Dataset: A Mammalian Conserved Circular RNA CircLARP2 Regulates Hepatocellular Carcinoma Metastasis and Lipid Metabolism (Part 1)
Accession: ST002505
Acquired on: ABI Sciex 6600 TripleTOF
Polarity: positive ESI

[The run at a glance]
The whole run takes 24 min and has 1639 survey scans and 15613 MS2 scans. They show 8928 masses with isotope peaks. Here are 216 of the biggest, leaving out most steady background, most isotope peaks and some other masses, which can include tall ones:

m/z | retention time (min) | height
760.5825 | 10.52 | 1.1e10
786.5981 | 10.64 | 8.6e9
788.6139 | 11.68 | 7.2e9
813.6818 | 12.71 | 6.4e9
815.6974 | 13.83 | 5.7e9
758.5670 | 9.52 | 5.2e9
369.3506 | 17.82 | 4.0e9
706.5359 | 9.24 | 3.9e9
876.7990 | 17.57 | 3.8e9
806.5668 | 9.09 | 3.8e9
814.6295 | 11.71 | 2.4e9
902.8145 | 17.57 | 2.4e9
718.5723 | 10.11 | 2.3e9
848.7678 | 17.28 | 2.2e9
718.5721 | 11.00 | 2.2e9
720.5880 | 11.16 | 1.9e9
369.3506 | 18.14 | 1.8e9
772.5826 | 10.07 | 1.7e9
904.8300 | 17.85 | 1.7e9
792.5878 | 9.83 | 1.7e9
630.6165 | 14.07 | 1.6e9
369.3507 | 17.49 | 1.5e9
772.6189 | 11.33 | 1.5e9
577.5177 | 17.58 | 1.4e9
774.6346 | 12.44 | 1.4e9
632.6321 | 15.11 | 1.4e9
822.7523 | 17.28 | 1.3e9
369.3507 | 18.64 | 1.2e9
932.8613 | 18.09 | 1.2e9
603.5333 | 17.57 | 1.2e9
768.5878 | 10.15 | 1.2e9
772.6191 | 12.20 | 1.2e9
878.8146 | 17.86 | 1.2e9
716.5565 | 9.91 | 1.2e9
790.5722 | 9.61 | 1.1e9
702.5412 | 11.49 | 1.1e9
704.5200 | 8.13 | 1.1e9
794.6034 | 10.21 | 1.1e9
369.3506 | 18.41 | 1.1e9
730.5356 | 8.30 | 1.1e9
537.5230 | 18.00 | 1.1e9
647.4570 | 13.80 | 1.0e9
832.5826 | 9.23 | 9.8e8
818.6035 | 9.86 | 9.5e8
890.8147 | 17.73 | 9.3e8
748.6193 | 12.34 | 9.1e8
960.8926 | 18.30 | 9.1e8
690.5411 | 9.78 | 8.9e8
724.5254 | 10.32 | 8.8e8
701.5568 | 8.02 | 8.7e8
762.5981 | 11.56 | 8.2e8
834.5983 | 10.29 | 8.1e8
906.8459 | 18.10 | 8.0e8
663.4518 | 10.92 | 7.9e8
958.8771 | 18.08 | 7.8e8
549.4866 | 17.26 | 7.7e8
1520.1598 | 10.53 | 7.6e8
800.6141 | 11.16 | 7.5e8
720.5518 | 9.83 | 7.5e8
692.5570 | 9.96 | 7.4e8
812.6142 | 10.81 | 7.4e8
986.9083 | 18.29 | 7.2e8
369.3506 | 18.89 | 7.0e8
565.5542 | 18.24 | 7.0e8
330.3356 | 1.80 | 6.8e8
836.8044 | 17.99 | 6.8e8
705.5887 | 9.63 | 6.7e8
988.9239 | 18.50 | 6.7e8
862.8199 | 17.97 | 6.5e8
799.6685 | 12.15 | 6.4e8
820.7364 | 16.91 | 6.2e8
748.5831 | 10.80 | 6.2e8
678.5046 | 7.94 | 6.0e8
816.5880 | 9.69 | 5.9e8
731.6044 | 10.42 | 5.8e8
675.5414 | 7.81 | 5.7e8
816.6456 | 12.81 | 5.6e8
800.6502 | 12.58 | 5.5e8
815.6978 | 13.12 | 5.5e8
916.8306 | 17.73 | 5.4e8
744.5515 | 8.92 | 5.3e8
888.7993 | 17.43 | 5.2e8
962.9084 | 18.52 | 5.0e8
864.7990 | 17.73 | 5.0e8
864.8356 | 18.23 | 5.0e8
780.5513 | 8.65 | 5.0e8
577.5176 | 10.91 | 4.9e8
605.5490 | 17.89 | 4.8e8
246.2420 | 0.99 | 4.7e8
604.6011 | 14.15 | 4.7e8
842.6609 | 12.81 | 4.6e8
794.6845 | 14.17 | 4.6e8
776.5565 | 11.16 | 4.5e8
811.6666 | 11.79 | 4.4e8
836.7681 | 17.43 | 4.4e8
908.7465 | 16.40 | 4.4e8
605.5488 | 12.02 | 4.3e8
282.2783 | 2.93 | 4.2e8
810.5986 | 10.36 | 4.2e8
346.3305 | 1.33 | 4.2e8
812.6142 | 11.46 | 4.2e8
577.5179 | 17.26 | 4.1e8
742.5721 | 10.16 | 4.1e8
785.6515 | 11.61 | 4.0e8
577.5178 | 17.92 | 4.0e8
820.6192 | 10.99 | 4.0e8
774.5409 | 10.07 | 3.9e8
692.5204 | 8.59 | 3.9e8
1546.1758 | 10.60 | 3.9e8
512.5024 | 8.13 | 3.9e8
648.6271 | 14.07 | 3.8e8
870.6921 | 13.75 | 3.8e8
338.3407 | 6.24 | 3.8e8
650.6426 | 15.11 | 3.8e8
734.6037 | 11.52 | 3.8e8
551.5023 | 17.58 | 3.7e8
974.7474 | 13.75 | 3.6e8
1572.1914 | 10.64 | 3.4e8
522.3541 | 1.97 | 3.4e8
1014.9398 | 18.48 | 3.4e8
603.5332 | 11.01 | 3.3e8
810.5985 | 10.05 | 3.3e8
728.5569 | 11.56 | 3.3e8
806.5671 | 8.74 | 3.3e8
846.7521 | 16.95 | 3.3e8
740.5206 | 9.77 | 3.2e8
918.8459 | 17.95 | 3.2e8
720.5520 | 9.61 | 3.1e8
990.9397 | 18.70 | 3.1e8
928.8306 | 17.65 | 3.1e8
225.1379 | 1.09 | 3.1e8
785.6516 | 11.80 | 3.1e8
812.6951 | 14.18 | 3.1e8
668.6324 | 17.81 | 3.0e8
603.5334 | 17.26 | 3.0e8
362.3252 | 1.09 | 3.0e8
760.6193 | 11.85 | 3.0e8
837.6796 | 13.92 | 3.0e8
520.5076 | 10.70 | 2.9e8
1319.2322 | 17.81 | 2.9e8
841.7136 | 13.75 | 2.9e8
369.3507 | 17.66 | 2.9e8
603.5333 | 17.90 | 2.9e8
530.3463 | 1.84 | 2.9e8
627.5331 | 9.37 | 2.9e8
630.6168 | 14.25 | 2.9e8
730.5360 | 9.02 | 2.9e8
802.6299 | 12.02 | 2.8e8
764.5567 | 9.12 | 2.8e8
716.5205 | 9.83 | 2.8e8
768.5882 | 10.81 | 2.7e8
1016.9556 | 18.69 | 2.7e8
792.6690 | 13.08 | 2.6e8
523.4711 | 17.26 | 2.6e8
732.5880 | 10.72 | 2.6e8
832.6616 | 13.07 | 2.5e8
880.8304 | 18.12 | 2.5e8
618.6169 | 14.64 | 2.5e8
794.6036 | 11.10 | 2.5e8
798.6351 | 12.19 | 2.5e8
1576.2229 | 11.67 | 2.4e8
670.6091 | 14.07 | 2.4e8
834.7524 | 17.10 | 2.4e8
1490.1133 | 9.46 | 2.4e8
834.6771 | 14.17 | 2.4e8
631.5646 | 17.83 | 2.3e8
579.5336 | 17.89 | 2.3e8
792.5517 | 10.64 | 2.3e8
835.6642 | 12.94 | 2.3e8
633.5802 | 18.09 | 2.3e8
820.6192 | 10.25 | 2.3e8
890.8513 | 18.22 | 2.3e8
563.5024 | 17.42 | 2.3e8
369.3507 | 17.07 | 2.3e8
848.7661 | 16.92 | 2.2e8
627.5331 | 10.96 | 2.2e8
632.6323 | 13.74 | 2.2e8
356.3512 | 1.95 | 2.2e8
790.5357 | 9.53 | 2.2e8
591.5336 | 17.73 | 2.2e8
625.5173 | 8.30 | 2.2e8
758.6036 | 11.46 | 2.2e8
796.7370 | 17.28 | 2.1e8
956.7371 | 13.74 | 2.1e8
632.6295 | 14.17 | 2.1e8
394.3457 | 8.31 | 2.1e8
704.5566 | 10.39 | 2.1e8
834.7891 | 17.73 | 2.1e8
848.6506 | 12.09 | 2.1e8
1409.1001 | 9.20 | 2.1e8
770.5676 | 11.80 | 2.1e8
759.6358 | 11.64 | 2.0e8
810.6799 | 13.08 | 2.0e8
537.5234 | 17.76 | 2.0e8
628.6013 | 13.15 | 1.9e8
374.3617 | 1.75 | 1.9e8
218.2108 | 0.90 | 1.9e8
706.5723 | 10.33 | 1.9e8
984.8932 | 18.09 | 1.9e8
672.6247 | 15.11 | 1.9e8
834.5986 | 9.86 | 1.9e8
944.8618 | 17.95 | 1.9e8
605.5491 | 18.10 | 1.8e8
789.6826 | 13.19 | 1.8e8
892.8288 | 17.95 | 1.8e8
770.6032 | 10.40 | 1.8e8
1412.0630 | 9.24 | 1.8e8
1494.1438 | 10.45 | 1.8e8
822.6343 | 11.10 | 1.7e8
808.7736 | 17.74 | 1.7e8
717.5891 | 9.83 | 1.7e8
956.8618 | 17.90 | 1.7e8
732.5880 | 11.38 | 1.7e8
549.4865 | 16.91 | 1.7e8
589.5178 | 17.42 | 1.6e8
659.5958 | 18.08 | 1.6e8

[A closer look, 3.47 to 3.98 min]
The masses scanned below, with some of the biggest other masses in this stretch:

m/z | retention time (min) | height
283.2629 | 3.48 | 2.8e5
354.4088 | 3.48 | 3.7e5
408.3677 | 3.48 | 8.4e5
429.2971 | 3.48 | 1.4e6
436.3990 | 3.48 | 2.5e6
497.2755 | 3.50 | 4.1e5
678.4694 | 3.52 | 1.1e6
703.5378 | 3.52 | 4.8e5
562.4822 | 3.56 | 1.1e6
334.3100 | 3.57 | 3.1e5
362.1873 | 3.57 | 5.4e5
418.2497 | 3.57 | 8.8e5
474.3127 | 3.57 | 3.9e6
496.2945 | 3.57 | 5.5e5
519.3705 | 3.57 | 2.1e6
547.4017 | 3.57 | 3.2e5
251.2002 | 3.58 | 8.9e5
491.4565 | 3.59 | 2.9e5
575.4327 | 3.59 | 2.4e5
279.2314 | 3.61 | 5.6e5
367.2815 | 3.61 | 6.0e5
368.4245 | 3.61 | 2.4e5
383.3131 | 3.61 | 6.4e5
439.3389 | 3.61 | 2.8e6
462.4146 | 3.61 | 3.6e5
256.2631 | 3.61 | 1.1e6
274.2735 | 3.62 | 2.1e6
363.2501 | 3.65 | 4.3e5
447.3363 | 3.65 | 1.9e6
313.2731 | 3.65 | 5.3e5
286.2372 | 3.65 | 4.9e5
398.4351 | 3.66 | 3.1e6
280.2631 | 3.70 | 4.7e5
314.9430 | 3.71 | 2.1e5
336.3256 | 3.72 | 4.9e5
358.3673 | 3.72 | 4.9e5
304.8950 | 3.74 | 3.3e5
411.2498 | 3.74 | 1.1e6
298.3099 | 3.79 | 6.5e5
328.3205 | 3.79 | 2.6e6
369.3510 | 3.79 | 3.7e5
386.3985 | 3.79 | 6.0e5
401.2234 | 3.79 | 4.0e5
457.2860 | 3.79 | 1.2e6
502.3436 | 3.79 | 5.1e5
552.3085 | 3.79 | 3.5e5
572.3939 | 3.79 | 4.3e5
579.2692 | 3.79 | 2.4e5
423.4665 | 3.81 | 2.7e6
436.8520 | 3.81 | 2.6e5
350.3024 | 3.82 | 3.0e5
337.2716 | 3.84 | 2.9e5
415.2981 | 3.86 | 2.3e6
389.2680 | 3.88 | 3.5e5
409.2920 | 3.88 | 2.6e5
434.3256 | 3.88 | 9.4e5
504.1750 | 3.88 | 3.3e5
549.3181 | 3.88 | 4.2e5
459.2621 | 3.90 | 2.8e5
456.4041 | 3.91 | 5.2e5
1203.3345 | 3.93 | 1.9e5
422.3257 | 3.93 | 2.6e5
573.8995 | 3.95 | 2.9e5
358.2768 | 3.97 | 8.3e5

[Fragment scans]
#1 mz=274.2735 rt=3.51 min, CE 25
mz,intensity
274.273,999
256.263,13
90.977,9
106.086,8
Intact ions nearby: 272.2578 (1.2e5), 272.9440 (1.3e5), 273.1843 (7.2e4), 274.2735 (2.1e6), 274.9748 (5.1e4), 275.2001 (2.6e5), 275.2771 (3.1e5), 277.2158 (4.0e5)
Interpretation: Ion formula C16H36NO2+; adduct and structure open. Estimated probability 1.00.
Fragment ions: 274.273 C16H36NO2+ (precursor); 256.263 C16H34NO+; 106.086 C4H12NO2+

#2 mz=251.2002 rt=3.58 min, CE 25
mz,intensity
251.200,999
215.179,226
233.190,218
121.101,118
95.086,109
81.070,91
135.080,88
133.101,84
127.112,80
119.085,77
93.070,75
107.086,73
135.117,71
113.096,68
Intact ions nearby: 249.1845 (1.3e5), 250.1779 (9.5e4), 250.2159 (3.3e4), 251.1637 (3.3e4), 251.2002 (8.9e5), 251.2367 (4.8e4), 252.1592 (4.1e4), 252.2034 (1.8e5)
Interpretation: Ion formula C16H27O2+; adduct and structure open. Estimated probability 1.00.
Fragment ions: 251.200 C16H27O2+ (precursor); 233.190 C16H25O+; 215.179 C16H23+; 135.117 C10H15+; 135.080 C9H11O+; 133.101 C10H13+; 127.112 C8H15O+; 121.101 C9H13+; 119.085 C9H11+; 113.096 C7H13O+; 107.086 C8H11+; 95.086 C7H11+; 93.070 C7H9+; 81.070 C6H9+

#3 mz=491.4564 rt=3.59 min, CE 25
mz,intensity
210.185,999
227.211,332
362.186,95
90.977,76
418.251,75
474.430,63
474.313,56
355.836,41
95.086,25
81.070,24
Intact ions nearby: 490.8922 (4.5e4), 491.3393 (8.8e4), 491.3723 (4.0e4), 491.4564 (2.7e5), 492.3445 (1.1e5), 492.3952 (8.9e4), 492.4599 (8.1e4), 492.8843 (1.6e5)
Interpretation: Ion C31H59N2O2+, likely [M+H]+ of C31H58N2O2; structure open. Estimated probability 0.73.
Fragment ions: 474.430 C31H56NO2+; 227.211 C13H27N2O+; 210.185 C13H24NO+

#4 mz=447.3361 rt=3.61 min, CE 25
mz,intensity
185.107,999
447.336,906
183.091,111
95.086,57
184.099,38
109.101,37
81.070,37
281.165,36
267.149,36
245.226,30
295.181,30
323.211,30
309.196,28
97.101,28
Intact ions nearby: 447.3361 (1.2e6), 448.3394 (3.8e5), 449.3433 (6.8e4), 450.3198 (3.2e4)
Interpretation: Ion C30H43N2O+, likely [M+H]+ of C30H42N2O; structure open. Estimated probability 0.94. Class: Benzene and substituted derivatives.
Fragment ions: 447.336 C30H43N2O+ (precursor); 185.107 C12H13N2+; 183.091 C12H11N2+; 95.086 C7H11+

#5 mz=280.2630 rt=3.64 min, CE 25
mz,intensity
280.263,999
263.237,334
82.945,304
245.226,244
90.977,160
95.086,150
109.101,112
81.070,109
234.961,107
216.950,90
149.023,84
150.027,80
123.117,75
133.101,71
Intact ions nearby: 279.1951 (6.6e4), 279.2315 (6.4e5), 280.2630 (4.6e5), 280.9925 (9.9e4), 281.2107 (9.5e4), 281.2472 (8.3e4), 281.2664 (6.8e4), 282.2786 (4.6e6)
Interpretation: Probably FA 18:2 amide, C18H33NO, as [M+H]+. Estimated probability 0.75.
Fragment ions: 280.263 C18H34NO+ (precursor); 263.237 C18H31O+; 245.226 C18H29+; 133.101 C10H13+; 123.117 C9H15+; 109.101 C8H13+; 95.086 C7H11+; 81.070 C6H9+

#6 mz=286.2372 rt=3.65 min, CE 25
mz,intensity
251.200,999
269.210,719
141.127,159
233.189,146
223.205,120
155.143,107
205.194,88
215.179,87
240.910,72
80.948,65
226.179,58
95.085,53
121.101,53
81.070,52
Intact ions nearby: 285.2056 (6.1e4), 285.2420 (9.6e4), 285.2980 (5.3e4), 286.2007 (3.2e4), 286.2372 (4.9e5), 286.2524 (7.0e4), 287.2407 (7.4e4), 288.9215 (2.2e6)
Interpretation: Ion C16H32NO3+, likely [M+NH4]+ of C16H28O3; structure open. Estimated probability 0.84.
Fragment ions: 269.210 C16H29O3+; 251.200 C16H27O2+; 226.179 C13H24NO2+; 223.205 C15H27O+; 215.179 C16H23+; 205.194 C15H25+; 155.143 C10H19O+; 141.127 C9H17O+; 121.101 C9H13+; 95.085 C7H11+; 81.070 C6H9+

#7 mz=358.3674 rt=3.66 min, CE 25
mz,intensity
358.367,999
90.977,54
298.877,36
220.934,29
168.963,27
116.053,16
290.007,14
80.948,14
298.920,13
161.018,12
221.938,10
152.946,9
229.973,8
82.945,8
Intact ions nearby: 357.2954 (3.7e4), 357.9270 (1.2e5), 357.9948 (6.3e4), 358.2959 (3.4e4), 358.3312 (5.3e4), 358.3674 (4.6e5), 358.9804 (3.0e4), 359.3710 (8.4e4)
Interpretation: Unknown.

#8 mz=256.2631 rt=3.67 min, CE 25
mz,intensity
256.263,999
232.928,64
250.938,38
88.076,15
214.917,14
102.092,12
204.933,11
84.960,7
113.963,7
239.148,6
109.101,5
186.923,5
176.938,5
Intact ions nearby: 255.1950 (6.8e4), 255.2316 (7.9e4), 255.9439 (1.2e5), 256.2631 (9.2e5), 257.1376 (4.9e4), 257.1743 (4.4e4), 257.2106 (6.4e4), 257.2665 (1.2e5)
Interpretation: Tentative composition C16H34NO+. This spectrum alone may not be enough to confirm it.

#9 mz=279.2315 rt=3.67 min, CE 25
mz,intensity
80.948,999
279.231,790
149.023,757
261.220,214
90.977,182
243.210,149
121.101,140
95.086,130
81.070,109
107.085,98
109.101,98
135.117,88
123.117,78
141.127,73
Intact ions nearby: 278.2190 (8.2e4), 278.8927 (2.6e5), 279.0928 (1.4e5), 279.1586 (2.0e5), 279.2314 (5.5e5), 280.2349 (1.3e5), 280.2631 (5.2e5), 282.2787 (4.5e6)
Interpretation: Ion formula C18H31O2+; adduct and structure open. The spectrum may be mixed.

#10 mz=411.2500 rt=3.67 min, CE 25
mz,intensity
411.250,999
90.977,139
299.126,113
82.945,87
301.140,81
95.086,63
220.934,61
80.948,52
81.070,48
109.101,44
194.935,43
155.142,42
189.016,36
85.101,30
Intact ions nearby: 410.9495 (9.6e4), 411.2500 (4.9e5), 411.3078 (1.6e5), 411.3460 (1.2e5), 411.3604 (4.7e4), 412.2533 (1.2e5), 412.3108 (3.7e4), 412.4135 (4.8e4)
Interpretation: Ion C24H36NaO4+, likely [M+Na]+ of C24H36O4; structure open.

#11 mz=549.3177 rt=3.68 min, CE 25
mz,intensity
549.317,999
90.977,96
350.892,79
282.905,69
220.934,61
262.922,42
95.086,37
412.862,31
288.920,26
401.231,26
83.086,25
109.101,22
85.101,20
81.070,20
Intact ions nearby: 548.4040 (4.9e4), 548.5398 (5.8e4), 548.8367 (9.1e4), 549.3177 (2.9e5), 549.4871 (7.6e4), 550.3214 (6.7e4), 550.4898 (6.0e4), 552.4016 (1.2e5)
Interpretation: Tentative composition C32H46NaO6+. This ion alone may not settle the call.

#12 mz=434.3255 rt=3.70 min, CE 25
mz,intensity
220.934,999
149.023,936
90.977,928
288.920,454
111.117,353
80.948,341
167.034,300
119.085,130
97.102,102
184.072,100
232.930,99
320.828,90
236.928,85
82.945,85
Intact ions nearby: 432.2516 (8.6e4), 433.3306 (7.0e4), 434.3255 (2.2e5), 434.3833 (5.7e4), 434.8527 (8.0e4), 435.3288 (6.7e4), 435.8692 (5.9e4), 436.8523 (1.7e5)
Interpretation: Ion formula C26H44NO4+; adduct and structure open.

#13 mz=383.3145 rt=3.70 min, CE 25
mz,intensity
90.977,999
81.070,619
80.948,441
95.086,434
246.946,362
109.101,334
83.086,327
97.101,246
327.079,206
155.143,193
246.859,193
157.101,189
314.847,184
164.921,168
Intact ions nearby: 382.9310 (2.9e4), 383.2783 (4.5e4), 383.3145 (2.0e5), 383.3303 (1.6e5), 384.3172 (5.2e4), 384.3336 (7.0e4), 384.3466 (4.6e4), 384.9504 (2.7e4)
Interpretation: Tentative composition C23H43O4+. This spectrum alone may not be enough to confirm it. The spectrum may be mixed.

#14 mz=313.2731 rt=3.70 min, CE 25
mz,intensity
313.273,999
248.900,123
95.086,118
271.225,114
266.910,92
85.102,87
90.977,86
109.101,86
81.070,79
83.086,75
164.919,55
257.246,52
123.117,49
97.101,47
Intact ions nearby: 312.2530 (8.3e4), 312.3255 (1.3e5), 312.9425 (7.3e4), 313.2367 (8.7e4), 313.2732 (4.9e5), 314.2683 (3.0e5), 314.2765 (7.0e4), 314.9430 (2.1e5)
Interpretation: Ion formula C19H37O3+; adduct and structure open. Estimated probability 1.00.
Fragment ions: 313.273 C19H37O3+ (precursor); 123.117 C9H15+; 109.101 C8H13+; 97.101 C7H13+; 95.086 C7H11+; 85.102 C6H13+; 83.086 C6H11+; 81.070 C6H9+

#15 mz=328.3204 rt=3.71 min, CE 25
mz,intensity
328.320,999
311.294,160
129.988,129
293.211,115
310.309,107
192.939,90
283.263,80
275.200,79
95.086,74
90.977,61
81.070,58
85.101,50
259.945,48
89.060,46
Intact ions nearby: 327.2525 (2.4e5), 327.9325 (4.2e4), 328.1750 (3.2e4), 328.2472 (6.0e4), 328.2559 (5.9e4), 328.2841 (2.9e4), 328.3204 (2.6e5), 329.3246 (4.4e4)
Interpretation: Ion formula C20H42NO2+; adduct and structure open.

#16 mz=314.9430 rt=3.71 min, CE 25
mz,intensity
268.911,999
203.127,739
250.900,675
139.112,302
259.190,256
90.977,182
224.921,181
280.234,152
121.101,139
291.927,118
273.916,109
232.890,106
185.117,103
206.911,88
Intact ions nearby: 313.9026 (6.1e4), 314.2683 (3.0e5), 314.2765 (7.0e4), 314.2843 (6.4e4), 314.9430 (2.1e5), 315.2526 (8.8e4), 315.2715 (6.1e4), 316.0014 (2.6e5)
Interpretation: Likely inorganic or metal-containing ion. Estimated probability 0.80.

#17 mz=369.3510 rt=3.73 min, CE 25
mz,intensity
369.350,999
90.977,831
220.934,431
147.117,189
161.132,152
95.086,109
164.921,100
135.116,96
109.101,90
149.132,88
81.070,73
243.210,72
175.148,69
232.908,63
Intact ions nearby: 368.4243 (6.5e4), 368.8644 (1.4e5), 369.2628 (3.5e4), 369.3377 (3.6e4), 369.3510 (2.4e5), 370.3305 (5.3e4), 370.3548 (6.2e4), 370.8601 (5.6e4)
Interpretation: Tentative composition C27H45+.

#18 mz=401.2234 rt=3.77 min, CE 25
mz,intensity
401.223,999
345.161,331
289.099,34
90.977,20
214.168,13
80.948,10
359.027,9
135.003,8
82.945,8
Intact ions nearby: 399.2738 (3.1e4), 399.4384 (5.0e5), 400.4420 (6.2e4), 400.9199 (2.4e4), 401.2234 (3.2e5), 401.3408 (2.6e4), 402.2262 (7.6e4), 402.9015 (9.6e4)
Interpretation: Candidate ion formulas, none certain: C24H34O3P+ 0.26.

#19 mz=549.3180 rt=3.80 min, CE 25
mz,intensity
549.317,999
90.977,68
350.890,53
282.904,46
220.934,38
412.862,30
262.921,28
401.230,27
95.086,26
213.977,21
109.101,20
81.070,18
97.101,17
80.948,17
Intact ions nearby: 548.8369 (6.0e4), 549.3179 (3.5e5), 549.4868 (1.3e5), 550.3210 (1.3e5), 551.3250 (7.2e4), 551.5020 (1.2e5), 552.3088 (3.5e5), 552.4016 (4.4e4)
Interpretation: Tentative composition C32H46NaO6+. This ion alone may not settle the call.

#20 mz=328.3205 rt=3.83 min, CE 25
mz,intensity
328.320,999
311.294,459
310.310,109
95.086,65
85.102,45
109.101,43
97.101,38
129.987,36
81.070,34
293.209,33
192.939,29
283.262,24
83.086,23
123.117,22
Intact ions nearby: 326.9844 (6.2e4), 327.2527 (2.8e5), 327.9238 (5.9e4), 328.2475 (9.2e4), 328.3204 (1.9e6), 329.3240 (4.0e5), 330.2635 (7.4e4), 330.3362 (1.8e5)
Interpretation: Ion formula C20H42NO2+; adduct and structure open. Estimated probability 1.00. Class: Organonitrogen compounds.
Fragment ions: 328.320 C20H42NO2+ (precursor); 311.294 C20H39O2+; 283.262 C18H35O2+; 123.117 C9H15+; 109.101 C8H13+; 97.101 C7H13+; 95.086 C7H11+; 85.102 C6H13+; 83.086 C6H11+; 81.070 C6H9+

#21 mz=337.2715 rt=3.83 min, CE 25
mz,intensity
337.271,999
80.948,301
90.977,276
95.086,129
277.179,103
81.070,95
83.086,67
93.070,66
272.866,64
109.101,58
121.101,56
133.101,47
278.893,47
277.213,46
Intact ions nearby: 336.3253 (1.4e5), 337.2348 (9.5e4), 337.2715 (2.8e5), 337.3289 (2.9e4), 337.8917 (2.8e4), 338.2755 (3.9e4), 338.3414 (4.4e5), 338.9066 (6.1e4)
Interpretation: Small ions: 133.101 C10H13+, 121.101 C9H13+, 109.101 C8H13+, 95.086 C7H11+, 93.070 C7H9+, 83.086 C6H11+, 81.070 C6H9+.

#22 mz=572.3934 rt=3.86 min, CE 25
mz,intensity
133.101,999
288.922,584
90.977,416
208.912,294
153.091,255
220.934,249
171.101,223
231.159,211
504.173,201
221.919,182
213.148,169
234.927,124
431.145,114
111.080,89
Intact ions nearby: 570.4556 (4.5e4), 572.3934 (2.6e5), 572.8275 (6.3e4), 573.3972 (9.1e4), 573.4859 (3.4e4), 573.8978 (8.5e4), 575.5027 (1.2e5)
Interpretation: Small ions: 153.091 C9H13O2+, 133.101 C10H13+, 111.080 C7H11O+.

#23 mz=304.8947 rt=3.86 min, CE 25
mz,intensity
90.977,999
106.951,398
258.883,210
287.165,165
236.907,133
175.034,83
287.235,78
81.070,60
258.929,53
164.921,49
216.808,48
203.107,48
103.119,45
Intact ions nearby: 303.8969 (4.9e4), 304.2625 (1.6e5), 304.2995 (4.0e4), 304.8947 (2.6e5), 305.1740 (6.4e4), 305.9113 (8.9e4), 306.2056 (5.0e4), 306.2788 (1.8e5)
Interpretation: Likely inorganic or metal-containing ion. A better scan would help confirm this. Estimated probability 0.78.

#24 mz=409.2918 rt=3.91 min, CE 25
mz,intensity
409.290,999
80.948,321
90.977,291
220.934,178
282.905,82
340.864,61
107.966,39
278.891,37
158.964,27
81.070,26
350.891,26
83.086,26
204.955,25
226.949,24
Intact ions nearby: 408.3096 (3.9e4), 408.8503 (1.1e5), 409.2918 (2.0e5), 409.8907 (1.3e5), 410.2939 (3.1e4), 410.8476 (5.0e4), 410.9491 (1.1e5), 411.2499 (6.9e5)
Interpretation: Small ions: 83.086 C6H11+, 81.070 C6H9+.

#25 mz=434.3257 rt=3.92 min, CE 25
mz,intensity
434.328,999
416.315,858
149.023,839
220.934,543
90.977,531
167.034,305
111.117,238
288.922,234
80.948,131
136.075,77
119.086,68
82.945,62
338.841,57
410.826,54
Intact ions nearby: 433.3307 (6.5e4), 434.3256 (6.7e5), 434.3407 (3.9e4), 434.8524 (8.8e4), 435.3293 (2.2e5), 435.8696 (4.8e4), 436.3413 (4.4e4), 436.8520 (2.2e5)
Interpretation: Ion formula C26H44NO4+; adduct and structure open. Estimated probability 0.90.
Fragment ions: 434.328 C26H44NO4+ (precursor); 416.315 C26H42NO3+; 167.034 C8H7O4+; 149.023 C8H5O3+; 136.075 C8H10NO+; 119.086 C9H11+; 111.117 C8H15+

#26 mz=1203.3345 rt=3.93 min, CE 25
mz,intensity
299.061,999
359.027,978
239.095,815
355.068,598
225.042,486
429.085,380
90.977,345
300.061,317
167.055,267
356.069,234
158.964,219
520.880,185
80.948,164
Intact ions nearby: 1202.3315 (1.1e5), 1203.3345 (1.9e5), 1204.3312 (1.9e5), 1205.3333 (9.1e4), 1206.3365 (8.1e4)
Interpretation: Likely siloxane background ion. Estimated probability 0.95.

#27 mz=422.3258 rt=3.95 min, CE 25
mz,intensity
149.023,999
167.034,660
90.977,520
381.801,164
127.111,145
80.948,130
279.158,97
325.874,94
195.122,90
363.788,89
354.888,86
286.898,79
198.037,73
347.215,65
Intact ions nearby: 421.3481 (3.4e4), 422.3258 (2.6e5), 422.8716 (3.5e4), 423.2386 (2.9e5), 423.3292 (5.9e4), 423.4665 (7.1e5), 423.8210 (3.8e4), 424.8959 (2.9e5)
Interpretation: Tentative composition C25H44NO4+. Estimated probability 0.68. Class: Benzene and substituted derivatives.
Fragment ions: 167.034 C8H7O4+; 149.023 C8H5O3+; 127.111 C8H15O+

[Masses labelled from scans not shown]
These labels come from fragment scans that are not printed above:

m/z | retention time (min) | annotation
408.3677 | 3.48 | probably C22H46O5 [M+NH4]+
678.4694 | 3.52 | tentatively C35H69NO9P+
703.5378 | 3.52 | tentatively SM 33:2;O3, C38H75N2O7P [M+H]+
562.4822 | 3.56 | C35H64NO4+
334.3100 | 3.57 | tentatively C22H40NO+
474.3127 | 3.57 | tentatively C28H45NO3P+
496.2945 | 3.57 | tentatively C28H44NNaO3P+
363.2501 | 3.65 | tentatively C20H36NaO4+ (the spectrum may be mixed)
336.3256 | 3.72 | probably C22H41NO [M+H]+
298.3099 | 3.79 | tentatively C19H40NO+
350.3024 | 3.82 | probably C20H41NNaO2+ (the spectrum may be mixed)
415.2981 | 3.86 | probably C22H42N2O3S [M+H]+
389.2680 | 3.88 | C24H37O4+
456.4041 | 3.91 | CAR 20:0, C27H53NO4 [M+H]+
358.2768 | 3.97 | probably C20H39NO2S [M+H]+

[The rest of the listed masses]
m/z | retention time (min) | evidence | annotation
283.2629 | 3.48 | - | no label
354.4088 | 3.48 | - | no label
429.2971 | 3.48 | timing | probably [M+K]+ of the molecule that gives 408.3677 (C22H46O5)
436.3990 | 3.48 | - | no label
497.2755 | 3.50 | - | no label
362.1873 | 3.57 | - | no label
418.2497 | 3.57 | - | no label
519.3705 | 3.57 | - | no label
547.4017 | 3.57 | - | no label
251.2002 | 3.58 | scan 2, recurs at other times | C16H27O2+ (perhaps background, or a peak's tail)
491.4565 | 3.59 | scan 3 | probably C31H58N2O2 [M+H]+
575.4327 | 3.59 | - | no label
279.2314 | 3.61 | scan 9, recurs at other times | probably C18H31O2+ (the spectrum may be mixed) (perhaps background, or a peak's tail)
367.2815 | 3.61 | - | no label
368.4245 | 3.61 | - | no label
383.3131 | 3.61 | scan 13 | tentatively C23H43O4+ (the spectrum may be mixed)
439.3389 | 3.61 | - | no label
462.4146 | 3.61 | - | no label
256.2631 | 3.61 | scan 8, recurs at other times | tentatively C16H34NO+ (perhaps background, or a peak's tail)
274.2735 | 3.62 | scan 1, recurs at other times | C16H36NO2+ (perhaps background, or a peak's tail)
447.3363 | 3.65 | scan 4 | probably C30H42N2O [M+H]+
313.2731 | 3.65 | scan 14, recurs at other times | C19H37O3+ (perhaps background, or a peak's tail)
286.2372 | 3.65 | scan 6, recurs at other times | probably C16H28O3 [M+NH4]+ (perhaps background, or a peak's tail)
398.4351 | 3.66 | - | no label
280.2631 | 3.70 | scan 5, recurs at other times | likely FA 18:2 amide, C18H33NO [M+H]+ (perhaps background, or a peak's tail)
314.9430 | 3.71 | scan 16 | probably an inorganic or metal-containing ion
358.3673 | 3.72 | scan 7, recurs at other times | no label (perhaps background, or a peak's tail)
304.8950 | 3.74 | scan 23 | probably an inorganic or metal-containing ion
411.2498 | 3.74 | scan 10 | probably C24H36O4 [M+Na]+
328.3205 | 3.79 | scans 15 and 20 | probably C20H42NO2+
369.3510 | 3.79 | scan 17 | tentatively C27H45+
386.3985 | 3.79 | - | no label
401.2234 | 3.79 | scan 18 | no label
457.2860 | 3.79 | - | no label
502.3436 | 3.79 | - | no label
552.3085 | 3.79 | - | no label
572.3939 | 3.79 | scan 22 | no label
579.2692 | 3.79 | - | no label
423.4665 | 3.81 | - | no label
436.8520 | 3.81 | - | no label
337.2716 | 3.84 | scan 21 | no label
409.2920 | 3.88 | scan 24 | no label
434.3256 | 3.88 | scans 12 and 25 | probably C26H44NO4+
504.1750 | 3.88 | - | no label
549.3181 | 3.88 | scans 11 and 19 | tentatively C32H46NaO6+
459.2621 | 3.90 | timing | probably [M+2Na-H]+ of the molecule that gives 415.2981 (C22H42N2O3S)
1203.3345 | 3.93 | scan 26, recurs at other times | probably a siloxane background ion (perhaps background, or a peak's tail)
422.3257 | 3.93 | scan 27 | tentatively C25H44NO4+
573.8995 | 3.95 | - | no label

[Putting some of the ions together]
- At 3.48 min, 2 masses probably come from one molecule, C22H46O5: 408.3677 [M+NH4]+ and 429.2971 [M+K]+.
- At 3.86 min, 2 masses probably come from one molecule, C22H42N2O3S: 415.2981 [M+H]+ and 459.2621 [M+2Na-H]+.